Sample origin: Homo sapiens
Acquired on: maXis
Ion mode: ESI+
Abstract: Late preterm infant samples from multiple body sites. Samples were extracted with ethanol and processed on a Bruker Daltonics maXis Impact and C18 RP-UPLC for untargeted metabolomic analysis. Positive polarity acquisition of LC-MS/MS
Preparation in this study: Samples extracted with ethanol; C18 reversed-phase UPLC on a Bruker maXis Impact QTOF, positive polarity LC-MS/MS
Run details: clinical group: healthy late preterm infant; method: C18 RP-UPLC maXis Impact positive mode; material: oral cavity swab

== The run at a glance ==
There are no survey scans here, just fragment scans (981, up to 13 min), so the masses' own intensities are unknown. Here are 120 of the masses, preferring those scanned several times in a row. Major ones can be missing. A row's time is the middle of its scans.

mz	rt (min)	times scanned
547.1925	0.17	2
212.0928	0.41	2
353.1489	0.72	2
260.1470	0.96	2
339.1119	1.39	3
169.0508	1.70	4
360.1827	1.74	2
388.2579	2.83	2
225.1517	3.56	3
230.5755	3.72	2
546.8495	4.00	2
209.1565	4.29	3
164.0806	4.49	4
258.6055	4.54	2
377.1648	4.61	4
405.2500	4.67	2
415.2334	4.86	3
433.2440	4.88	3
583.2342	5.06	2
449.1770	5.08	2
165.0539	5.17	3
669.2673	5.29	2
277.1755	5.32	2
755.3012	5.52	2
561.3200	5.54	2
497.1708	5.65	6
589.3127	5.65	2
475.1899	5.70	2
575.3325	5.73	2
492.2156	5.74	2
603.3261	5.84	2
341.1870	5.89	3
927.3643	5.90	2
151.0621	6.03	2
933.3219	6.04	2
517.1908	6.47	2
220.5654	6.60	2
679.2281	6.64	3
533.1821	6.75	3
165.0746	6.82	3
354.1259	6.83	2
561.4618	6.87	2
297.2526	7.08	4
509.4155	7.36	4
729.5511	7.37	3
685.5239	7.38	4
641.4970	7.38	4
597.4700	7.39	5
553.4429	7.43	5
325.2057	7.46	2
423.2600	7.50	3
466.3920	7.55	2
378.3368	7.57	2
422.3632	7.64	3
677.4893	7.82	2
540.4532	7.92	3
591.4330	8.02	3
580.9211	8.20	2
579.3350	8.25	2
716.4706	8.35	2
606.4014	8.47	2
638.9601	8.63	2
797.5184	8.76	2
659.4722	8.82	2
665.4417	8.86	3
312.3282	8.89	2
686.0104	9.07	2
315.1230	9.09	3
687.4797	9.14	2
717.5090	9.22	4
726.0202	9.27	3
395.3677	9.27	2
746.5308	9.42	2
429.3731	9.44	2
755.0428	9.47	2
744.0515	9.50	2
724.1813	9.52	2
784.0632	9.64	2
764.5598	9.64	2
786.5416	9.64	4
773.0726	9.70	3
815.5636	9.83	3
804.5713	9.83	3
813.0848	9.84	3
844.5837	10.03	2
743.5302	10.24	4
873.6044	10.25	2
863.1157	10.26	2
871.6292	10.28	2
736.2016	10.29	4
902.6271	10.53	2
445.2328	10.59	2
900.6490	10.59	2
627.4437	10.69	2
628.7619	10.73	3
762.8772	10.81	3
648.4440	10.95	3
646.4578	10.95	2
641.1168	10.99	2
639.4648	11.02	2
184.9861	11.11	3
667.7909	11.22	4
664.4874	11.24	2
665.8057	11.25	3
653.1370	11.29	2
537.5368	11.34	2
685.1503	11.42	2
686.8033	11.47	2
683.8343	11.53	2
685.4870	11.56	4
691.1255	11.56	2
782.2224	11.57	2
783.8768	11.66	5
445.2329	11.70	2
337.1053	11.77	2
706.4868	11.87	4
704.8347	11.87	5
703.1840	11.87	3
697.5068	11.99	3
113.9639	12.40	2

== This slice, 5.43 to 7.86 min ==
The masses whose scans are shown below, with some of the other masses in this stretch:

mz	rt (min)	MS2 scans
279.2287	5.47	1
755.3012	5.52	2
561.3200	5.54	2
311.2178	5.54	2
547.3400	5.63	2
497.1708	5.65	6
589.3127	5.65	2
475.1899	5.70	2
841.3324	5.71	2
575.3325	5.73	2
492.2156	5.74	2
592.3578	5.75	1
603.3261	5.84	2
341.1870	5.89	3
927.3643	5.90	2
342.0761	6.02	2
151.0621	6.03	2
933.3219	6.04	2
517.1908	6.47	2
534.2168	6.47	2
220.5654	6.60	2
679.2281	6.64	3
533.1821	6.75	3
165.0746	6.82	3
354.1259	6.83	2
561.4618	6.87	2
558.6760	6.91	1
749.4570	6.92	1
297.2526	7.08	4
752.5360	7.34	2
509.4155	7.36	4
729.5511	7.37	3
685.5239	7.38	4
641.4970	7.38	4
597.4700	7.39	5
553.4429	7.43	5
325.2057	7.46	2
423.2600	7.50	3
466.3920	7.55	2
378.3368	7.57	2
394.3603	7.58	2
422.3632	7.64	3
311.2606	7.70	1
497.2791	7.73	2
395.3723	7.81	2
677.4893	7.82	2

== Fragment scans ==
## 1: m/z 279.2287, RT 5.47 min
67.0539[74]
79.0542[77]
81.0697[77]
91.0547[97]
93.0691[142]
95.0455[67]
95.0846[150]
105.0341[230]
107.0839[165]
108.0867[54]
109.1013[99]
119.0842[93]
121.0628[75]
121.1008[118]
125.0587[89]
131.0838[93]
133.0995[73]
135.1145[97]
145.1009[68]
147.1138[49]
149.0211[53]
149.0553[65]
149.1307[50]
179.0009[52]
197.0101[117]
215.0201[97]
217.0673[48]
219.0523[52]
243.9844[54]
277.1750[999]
Tentative composition C18H31O2+. A better scan would help confirm this. Much of the strong signal is not assigned to this ion.

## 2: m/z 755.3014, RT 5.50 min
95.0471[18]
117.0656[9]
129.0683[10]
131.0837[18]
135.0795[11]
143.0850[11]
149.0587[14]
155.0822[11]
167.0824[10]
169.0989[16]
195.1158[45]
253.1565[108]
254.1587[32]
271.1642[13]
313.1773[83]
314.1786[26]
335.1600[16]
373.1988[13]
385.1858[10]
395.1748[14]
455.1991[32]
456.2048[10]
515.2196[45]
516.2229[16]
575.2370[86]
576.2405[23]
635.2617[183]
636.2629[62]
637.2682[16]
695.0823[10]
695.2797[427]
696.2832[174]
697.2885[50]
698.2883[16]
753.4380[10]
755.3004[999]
Precursor loses C2H4O2 to 695.2797, C6H12O6 to 575.2370. No confident formula. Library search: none.

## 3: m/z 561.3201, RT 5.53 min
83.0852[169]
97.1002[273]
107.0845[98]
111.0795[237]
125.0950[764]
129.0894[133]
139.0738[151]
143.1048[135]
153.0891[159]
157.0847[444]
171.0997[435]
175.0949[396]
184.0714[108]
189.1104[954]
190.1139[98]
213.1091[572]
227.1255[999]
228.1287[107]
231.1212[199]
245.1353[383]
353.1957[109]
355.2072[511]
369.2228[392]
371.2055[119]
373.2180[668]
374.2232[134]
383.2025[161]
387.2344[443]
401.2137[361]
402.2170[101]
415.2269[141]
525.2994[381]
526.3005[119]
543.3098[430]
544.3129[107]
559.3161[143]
Precursor loses H2O to 543.3098, 2 H2O to 525.2994. Small ions: 97.1002 C7H13+, 83.0852 C6H11+. Formula candidates: C33H46NaO6+, score 0.39. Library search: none.

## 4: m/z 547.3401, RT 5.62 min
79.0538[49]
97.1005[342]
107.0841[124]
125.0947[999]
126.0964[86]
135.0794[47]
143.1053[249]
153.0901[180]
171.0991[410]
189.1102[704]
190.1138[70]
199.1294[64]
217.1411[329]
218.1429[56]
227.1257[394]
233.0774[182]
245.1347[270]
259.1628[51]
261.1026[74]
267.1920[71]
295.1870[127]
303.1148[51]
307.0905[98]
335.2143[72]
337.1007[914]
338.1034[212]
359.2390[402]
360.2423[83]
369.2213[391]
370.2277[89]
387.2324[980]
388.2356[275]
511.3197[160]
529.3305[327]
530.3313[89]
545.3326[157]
Precursor loses H2O to 529.3305, 2 H2O to 511.3197. Small ions: 97.1005 C7H13+. No confident formula. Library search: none.

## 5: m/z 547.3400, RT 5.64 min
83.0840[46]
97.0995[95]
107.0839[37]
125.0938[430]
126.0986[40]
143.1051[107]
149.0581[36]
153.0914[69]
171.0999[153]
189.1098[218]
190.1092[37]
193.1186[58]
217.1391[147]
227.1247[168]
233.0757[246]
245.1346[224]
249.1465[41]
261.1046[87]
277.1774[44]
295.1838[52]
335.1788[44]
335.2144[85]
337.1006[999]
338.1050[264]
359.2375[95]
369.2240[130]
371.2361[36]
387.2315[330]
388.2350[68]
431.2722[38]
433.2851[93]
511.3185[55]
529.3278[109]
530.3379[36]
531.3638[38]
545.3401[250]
Precursor loses H2O to 529.3278. Small ions: 97.0995 C7H13+. No confident formula. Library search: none.

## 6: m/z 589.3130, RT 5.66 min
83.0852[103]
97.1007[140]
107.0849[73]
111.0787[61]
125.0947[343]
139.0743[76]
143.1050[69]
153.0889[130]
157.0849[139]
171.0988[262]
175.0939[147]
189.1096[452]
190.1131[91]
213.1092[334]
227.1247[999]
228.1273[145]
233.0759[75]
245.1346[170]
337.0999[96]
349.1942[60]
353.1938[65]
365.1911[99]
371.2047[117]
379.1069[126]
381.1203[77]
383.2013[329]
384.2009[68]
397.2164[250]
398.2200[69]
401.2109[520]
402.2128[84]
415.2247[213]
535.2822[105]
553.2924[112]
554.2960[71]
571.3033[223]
Precursor loses H2O to 571.3033, 2 H2O to 553.2924, 3 H2O to 535.2822. Small ions: 97.1007 C7H13+, 83.0852 C6H11+. No confident formula. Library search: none.

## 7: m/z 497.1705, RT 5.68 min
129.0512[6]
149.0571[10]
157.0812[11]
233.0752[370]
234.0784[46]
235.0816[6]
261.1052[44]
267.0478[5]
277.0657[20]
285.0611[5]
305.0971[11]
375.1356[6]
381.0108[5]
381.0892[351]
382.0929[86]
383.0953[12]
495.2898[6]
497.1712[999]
Tentative composition C23H29O12+. The call may need more than this one scan.

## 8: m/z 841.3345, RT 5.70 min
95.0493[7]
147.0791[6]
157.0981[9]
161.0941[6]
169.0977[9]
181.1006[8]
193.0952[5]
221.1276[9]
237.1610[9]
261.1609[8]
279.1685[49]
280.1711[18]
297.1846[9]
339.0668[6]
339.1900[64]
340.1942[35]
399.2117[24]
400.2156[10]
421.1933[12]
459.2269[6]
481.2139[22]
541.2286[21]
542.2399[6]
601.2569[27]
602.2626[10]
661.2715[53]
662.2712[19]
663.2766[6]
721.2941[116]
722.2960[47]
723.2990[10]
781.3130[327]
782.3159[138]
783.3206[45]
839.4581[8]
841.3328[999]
Precursor loses C2H4O2 to 781.3130, C6H12O6 to 661.2715. No confident formula. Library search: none.

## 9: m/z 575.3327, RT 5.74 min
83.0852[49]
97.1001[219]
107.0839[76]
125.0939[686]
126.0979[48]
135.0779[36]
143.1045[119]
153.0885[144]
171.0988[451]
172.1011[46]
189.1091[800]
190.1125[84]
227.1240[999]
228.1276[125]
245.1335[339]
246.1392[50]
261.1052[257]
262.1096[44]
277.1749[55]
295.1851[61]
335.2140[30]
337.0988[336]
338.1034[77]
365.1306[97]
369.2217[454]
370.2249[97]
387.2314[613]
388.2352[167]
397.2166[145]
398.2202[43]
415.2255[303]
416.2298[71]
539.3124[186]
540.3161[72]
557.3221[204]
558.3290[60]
Precursor loses H2O to 557.3221, 2 H2O to 539.3124. Small ions: 97.1001 C7H13+. No confident formula. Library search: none.

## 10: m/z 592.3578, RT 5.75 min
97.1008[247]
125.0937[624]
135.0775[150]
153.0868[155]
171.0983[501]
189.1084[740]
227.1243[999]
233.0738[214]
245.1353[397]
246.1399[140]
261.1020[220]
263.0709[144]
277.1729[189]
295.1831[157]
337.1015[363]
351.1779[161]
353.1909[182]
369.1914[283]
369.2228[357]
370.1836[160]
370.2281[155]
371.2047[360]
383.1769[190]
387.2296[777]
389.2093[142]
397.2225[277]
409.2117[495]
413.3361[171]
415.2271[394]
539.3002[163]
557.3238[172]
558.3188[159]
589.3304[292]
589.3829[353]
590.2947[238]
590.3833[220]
Precursor loses H2O + NH3 to 557.3238. Small ions: 97.1008 C7H13+. No confident formula. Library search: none.

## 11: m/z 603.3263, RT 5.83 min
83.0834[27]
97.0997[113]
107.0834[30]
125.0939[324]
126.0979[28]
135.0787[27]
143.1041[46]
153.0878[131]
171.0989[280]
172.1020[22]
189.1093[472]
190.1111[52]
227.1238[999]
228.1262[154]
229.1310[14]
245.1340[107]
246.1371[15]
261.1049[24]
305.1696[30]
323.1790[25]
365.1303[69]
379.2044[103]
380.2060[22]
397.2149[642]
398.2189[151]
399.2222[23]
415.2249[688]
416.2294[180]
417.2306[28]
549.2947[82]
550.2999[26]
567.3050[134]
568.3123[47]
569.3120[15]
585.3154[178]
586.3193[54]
Tentative composition C30H49O12+. The selected precursor is its M+2 isotope peak.

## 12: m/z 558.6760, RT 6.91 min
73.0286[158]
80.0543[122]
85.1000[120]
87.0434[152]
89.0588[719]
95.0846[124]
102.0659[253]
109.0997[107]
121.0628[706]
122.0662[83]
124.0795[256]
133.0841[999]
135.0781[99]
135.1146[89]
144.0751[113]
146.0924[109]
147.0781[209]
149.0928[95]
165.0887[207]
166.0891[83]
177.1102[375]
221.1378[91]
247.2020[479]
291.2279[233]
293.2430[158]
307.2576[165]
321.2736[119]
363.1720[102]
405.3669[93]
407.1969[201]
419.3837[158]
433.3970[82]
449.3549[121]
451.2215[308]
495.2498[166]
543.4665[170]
Small ions: 89.0588 C4H9O2+, 87.0434 C4H7O2+, 85.1000 C6H13+, 73.0286 C3H5O2+. Often a marker: 89.0588 (polyethylene glycol unit); isomers are possible. No confident formula. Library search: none.

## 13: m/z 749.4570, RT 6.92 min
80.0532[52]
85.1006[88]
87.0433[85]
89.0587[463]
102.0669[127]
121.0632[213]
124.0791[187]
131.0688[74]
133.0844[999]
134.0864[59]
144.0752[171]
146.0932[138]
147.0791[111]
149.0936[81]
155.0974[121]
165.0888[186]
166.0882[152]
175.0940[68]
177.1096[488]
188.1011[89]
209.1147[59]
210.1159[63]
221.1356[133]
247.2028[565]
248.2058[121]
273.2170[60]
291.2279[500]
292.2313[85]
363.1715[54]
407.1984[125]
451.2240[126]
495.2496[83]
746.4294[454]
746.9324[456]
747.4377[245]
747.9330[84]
Small ions: 144.0752 C5H10N3O2+, 89.0587 C4H9O2+, 87.0433 C4H7O2+, 85.1006 C6H13+. Often a marker: 89.0587 (polyethylene glycol unit); isomers are possible. No confident formula. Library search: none.

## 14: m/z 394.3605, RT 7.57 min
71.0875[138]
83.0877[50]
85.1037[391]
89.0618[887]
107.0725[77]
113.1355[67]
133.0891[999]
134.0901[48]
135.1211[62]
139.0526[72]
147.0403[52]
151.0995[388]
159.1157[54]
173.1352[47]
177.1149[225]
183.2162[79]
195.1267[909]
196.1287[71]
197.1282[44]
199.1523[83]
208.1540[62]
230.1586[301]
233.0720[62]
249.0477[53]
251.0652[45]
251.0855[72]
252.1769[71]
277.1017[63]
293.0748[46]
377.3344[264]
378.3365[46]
Precursor loses NH3 to 377.3344. Small ions: 89.0618 C4H9O2+, 71.0875 C5H11+. Often a marker: 89.0618 (polyethylene glycol unit); isomers are possible. No confident formula. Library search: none.

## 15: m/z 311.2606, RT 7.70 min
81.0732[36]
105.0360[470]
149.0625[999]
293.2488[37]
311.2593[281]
Tentative composition C19H35O3+. Another ion of the same compound would help confirm this. Much of the strong signal is not assigned to this ion.

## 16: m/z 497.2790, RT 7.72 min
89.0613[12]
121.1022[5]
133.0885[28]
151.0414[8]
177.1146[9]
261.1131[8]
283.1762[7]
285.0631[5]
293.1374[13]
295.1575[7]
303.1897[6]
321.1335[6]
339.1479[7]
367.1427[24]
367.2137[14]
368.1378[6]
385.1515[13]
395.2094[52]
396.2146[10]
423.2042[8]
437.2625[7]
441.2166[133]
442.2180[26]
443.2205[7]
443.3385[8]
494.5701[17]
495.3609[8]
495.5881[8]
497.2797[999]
Precursor loses C4H8 to 441.2166. Small ions: 89.0613 C4H9O2+. No confident formula. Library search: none.

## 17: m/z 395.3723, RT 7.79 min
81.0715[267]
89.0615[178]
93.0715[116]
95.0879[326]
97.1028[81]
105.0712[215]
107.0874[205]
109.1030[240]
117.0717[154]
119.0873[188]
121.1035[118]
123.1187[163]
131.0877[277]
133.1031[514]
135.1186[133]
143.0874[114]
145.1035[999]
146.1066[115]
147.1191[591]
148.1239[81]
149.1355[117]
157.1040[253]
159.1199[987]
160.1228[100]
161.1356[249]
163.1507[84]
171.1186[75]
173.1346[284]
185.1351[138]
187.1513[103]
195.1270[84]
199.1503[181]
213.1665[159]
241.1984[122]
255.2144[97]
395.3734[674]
Small ions: 135.1186 C10H15+, 123.1187 C9H15+, 109.1030 C8H13+, 107.0874 C8H11+, 97.1028 C7H13+, 93.0715 C7H9+, 89.0615 C4H9O2+, 81.0715 C6H9+. Often a marker: 89.0615 (polyethylene glycol unit); isomers are possible. No confident formula. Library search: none.

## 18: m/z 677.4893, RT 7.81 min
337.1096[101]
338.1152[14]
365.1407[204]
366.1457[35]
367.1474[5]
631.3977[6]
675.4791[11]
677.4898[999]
Tentative composition C34H70NaO11+. Another ion of the same compound would help confirm this.

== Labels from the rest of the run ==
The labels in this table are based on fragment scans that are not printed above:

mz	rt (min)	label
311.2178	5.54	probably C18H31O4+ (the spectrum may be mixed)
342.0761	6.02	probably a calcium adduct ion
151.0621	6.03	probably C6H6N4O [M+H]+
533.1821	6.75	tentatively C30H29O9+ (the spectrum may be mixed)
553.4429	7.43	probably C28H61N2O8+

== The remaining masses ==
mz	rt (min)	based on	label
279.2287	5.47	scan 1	tentatively C18H31O2+ (the spectrum may be mixed)
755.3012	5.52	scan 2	not assigned
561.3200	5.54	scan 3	not assigned
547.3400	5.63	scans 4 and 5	not assigned
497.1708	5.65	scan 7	tentatively C23H29O12+
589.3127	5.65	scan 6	not assigned
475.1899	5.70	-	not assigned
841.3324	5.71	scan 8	not assigned
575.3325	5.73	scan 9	not assigned
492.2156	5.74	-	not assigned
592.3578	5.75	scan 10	not assigned
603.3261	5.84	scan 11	perhaps an isotope peak of C30H49O12+
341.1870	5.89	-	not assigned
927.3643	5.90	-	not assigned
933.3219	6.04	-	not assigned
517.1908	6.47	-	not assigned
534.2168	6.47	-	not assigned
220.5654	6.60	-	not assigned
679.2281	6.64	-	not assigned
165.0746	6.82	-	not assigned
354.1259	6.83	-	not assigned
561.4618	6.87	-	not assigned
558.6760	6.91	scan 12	not assigned
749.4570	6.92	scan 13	not assigned
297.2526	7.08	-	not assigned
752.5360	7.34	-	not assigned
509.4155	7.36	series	probably a PEG-type polymer or detergent, one of a series 44.026 Da apart in neutral mass
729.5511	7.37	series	probably a PEG-type polymer or detergent, one of a series 44.026 Da apart in neutral mass
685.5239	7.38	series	probably a PEG-type polymer or detergent, one of a series 44.026 Da apart in neutral mass
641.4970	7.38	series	probably a PEG-type polymer or detergent, one of a series 44.026 Da apart in neutral mass
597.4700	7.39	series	probably a PEG-type polymer or detergent, one of a series 44.026 Da apart in neutral mass
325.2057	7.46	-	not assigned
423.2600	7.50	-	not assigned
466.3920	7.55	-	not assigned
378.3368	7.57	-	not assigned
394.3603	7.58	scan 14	not assigned
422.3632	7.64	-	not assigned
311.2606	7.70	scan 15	tentatively C19H35O3+ (the spectrum may be mixed)
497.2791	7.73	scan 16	not assigned
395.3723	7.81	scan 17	not assigned
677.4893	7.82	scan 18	tentatively C34H70NaO11+